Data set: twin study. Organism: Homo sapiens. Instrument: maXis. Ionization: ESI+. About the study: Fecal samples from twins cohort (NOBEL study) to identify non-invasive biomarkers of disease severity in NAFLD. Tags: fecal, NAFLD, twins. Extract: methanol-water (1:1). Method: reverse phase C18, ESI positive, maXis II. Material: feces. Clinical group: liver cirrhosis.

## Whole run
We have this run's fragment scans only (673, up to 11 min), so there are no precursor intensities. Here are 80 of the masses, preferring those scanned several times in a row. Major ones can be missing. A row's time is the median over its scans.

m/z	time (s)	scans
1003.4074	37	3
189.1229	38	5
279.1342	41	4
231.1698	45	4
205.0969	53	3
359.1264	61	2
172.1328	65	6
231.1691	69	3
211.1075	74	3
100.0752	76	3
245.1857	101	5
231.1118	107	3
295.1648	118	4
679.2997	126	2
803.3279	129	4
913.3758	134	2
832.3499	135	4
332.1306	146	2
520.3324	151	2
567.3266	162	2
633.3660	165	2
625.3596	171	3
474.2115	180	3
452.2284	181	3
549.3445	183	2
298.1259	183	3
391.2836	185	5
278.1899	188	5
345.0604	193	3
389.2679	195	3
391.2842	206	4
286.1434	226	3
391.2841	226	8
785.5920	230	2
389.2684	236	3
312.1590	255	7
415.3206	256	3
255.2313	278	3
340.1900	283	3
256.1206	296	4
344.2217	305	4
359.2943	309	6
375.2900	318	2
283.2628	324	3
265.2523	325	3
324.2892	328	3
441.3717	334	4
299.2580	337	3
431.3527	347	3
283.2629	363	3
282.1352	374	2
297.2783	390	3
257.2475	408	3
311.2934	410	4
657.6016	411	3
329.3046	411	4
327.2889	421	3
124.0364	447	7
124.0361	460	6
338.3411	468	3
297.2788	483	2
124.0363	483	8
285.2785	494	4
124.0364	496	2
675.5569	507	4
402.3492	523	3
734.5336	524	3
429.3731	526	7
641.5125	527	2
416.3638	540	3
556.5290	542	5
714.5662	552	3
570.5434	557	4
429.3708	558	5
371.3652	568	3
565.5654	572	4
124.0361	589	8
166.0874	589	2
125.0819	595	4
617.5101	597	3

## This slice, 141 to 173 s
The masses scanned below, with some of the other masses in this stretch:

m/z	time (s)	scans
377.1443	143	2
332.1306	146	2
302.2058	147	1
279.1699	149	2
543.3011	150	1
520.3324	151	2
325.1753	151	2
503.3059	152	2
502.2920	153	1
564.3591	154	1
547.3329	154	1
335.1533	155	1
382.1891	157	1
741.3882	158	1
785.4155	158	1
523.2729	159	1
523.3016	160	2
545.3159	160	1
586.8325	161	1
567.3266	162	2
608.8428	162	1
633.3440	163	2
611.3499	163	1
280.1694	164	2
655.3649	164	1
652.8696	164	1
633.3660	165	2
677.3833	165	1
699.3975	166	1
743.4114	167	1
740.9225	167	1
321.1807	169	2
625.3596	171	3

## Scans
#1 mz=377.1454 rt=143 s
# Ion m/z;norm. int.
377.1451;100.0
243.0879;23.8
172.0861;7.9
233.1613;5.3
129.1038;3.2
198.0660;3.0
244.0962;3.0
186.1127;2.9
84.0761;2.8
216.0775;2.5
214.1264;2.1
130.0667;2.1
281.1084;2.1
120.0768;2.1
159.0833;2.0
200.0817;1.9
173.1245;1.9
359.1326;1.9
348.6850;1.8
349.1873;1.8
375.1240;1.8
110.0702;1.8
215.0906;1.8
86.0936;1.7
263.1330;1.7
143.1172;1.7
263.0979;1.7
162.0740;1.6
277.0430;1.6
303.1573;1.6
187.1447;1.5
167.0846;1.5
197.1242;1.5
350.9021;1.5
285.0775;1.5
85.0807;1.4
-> [M+H]+ of C17H20N4O6; best candidate, uncertain: Riboflavin, Cc1cc2nc3c(=O)[nH]c(=O)nc-3n(CC(O)C(O)C(O)CO)c2cc1C. Class: Pteridines and derivatives.
Possible structures for C17H20N4O6 [M+H]+ (probability): Riboflavin, Cc1cc2nc3c(=O)[nH]c(=O)nc-3n(CC(O)C(O)C(O)CO)c2cc1C 0.58 | Cc1ccc2c(nc3c(=O)[nH]c(=O)nc-3n2CC(O)C(O)C(O)CO)c1C 0.06 | other 0.36
Peak formulas, by exact mass: m/z 377.1451 C17H21N4O6+ precursor | m/z 359.1326 C17H19N4O5+ loss of H2O | m/z 263.0979 C8H15N4O6+ | m/z 244.0962 C14H14NO3+ | m/z 243.0879 C14H13NO3+• | m/z 216.0775 C13H12O3+• | m/z 215.0906 C10H15O5+ | m/z 200.0817 C11H10N3O+ | m/z 198.0660 C11H8N3O+ | m/z 172.0861 C10H10N3+ | m/z 167.0846 C13H11+ | m/z 143.1172 C7H15N2O+ | m/z 120.0768 C3H10N3O2+ | m/z 110.0702 C5H8N3+

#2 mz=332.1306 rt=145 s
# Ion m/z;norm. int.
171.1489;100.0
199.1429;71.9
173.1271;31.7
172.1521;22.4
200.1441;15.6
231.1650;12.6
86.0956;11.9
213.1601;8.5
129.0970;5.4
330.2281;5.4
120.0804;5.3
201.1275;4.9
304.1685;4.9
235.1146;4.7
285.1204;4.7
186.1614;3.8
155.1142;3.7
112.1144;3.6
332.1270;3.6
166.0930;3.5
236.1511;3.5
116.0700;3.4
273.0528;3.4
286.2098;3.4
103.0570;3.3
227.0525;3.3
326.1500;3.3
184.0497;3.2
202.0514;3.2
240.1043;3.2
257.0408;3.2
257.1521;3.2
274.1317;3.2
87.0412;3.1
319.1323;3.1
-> Small ions: 120.0804 C8H10N+, 86.0956 C5H12N+.

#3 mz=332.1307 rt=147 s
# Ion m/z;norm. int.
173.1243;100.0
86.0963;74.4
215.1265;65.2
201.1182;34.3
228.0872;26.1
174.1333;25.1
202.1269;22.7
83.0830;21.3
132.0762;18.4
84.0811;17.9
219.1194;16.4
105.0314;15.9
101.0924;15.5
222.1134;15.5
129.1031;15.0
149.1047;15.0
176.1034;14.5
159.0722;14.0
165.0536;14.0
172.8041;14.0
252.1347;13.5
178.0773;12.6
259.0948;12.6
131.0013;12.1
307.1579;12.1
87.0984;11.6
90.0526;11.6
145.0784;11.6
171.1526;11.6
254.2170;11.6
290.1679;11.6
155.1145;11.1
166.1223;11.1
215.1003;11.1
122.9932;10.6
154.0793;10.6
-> Small ions: 166.1223 C10H16NO+, 86.0963 C5H12N+. Commonly read as 86.0963 (leucine or isoleucine immonium), though other structures fit.

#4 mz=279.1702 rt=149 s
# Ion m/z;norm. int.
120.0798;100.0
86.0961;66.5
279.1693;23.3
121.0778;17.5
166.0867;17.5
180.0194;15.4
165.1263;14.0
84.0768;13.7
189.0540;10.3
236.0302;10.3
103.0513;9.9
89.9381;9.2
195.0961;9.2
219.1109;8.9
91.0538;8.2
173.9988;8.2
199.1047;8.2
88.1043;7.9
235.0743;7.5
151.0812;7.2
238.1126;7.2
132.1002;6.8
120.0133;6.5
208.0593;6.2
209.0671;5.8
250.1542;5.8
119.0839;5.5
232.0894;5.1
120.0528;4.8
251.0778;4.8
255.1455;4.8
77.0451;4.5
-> Ion C15H23N2O3+, likely [M+H]+ of C15H22N2O3; structure open. Class: Carboxylic acids and derivatives.
Peak formulas, by exact mass: m/z 279.1693 C15H23N2O3+ precursor | m/z 219.1109 C12H15N2O2+ loss of C3H8O | m/z 165.1263 C11H17O+ | m/z 120.0798 C8H10N+ | m/z 91.0538 C7H7+ | m/z 86.0961 C5H12N+

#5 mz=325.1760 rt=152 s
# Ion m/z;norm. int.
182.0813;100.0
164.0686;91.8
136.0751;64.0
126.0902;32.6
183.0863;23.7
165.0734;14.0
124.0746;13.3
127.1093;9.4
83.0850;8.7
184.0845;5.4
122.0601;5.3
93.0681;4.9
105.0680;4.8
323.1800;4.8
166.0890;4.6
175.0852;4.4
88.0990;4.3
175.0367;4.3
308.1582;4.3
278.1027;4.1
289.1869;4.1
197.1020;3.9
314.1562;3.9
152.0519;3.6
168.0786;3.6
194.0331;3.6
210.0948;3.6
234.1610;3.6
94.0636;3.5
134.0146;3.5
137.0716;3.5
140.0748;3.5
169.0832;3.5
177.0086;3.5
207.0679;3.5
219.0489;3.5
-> Ion formula probably C16H25N2O5+. This scan alone may not settle the call.

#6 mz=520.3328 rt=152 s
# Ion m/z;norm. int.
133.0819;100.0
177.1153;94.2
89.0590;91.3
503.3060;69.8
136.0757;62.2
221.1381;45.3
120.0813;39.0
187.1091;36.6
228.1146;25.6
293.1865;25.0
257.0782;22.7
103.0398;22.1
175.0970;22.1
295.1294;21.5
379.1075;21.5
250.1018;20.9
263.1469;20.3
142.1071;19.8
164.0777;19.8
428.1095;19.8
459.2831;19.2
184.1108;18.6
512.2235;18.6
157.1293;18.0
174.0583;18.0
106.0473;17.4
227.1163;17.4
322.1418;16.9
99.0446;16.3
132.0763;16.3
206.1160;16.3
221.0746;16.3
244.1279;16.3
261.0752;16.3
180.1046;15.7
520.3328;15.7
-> Ion formula C22H50NO12+; adduct and structure open. This scan alone may not settle the call.

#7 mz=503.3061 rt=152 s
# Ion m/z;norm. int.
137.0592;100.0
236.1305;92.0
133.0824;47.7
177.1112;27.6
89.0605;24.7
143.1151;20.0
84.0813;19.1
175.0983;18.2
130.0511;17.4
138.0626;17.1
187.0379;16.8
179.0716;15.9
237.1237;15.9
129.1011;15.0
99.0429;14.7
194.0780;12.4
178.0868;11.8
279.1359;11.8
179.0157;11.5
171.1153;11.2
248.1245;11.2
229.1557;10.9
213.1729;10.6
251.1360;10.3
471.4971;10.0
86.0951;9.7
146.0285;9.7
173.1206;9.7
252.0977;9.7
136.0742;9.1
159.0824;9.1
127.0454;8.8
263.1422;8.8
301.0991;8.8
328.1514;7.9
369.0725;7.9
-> Small ions: 137.0592 C8H9O2+, 129.1011 C6H13N2O+.

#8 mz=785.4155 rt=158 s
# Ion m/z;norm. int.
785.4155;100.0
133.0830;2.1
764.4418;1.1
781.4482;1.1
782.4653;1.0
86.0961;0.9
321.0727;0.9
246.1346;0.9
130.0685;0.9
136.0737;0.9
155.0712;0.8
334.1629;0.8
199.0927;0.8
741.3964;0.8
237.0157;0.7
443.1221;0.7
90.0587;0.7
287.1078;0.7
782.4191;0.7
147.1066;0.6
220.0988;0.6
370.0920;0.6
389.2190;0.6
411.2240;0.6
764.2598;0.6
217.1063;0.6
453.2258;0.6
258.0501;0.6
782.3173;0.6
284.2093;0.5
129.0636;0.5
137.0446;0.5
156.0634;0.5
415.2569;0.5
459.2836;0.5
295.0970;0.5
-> Small ions: 137.0446 C5H5N4O+, 86.0961 C5H12N+. Commonly read as 86.0961 (leucine or isoleucine immonium), though other structures fit.

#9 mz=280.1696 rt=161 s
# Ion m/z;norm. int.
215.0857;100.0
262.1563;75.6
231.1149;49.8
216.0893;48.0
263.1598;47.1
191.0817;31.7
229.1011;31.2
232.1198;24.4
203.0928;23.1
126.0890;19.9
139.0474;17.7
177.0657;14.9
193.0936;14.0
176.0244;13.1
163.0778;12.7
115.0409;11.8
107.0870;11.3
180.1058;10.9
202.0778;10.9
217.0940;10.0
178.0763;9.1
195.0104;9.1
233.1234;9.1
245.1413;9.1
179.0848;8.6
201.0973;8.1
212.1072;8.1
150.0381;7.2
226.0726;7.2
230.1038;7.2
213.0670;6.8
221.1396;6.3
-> Ion formula probably C19H22NO+. Much of the strong signal is not assigned to this ion.

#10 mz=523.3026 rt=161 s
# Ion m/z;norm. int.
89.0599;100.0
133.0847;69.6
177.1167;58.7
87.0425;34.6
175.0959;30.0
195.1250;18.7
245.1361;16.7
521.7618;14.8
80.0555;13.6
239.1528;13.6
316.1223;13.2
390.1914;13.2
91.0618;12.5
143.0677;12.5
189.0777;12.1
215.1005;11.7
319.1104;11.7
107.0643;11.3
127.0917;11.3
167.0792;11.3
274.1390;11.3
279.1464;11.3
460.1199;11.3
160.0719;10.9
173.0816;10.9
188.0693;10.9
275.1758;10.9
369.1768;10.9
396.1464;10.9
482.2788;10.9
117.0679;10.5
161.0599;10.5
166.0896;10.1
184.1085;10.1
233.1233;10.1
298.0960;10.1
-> Ion formula probably C30H44NaO6+. This scan alone may not settle the call.

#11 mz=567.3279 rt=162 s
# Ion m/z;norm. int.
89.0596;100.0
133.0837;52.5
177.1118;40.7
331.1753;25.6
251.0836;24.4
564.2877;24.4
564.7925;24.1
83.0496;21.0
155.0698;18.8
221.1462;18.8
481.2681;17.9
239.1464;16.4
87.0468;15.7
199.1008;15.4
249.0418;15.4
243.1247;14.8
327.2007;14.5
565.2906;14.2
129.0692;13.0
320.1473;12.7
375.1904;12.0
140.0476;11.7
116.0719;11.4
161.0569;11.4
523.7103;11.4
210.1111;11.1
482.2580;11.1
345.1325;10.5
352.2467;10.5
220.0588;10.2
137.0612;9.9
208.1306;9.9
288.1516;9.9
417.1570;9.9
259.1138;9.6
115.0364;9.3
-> Small ions: 155.0698 C8H11O3+, 129.0692 C10H9+, 89.0596 C4H9O2+. Commonly read as 89.0596 (polyethylene glycol unit), though other structures fit.

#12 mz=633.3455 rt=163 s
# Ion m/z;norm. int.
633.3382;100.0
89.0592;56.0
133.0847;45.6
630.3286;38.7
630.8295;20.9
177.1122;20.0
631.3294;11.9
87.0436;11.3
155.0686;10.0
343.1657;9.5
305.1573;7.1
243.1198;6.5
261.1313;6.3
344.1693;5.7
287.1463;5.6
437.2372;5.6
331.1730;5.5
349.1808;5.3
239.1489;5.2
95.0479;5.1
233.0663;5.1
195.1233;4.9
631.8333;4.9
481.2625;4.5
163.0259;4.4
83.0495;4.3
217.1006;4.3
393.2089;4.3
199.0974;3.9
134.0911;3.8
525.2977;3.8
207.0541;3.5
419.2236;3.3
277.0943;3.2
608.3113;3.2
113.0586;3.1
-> Small ions: 89.0592 C4H9O2+, 87.0436 C4H7O2+. Commonly read as 89.0592 (polyethylene glycol unit), though other structures fit.

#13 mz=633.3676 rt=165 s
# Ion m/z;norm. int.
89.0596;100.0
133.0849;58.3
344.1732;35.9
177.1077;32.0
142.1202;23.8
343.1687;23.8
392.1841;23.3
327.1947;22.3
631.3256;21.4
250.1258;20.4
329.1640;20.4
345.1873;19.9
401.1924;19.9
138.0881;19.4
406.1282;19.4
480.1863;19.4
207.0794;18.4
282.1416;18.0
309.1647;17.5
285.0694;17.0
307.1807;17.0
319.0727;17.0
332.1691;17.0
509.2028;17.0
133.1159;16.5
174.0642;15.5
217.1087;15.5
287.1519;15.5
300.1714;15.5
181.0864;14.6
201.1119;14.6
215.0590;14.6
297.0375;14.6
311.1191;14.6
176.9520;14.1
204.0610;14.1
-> Small ions: 133.0849 C6H13O3+, 89.0596 C4H9O2+. Commonly read as 133.0849 (polyethylene glycol unit), 89.0596 (polyethylene glycol unit), though other structures fit.

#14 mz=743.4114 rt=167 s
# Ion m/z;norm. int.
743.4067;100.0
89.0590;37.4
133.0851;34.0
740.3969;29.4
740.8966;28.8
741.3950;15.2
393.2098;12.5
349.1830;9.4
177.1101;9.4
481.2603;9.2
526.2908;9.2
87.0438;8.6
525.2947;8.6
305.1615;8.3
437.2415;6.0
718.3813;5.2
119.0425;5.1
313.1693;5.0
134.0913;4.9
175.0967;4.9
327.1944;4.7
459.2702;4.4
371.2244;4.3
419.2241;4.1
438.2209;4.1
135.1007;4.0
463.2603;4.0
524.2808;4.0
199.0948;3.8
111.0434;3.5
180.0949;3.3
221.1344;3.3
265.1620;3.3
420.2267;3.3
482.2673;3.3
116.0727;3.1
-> Small ions: 135.1007 C6H15O3+, 133.0851 C6H13O3+, 111.0434 C6H7O2+, 89.0590 C4H9O2+, 87.0438 C4H7O2+. Commonly read as 133.0851 (polyethylene glycol unit), 89.0590 (polyethylene glycol unit), though other structures fit.

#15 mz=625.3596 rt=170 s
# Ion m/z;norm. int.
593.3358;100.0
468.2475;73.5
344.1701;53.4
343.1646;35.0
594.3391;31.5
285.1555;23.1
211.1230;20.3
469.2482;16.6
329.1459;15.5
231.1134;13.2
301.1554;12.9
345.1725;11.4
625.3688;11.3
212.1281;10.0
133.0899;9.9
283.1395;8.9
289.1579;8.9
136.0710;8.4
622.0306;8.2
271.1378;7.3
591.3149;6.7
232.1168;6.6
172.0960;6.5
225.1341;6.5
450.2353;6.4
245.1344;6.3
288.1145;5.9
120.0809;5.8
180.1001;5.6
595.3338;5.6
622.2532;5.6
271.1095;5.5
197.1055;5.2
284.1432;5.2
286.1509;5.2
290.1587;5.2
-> Ion formula C34H49N4O7+; adduct and structure open. This scan alone may not settle the call.

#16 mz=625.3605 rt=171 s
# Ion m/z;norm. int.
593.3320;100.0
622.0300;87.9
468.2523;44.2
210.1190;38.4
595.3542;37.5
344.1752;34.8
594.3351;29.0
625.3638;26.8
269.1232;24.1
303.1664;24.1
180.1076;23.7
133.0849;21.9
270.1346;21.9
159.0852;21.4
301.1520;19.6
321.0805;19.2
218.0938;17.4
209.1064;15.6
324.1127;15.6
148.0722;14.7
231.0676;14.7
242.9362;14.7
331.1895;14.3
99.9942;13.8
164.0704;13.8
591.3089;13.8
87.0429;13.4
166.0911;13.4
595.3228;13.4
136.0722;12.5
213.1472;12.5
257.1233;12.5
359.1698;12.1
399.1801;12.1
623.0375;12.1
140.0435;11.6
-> Ion C34H49N4O7+, likely [M+H]+ of C34H48N4O7; structure open. This scan alone may not settle the call.
Peak formulas, by exact mass: m/z 625.3638 C34H49N4O7+ precursor | m/z 595.3228 C33H45N3O7+• | m/z 593.3320 C33H45N4O6+ loss of CH4O | m/z 468.2523 C31H34NO3+ | m/z 359.1698 C18H23N4O4+ | m/z 324.1127 C23H16O2+• | m/z 321.0805 C13H13N4O6+ | m/z 270.1346 C16H18N2O2+• | m/z 269.1232 C11H17N4O4+ | m/z 257.1233 C10H17N4O4+ | m/z 231.0676 C16H9NO+• | m/z 213.1472 C12H21O3+ | m/z 209.1064 C14H13N2+ | m/z 164.0704 C9H10NO2+ | m/z 87.0429 C4H7O2+

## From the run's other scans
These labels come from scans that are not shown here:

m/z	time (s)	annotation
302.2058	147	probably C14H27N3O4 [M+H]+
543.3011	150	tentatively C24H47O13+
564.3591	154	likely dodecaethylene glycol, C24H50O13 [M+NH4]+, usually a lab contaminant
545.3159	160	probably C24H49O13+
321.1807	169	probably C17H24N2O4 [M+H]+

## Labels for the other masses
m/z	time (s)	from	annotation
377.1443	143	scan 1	tentatively Riboflavin, C17H20N4O6 [M+H]+
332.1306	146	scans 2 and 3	unlabelled
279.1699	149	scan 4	probably C15H22N2O3 [M+H]+
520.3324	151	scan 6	probably C22H50NO12+
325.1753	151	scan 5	tentatively C16H25N2O5+
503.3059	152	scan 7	unlabelled
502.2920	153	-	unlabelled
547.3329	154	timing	probably [M+H]+ of the molecule that gives 564.3591 (likely dodecaethylene glycol), usually a lab contaminant
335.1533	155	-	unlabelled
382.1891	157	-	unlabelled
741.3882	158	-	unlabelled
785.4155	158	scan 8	unlabelled
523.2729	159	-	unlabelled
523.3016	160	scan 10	tentatively C30H44NaO6+
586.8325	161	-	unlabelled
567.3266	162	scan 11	unlabelled
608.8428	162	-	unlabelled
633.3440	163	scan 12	unlabelled
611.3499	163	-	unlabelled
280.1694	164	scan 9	tentatively C19H22NO+ (the spectrum may be mixed)
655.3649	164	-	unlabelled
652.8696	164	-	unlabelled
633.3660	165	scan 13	unlabelled
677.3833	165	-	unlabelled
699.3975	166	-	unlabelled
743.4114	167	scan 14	unlabelled
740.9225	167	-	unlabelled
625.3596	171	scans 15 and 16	probably C34H48N4O7 [M+H]+

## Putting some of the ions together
- At 154 s, 2 masses probably come from one molecule, likely dodecaethylene glycol (C24H50O13), usually a lab contaminant: 564.3591 [M+NH4]+ and 547.3329 [M+H]+.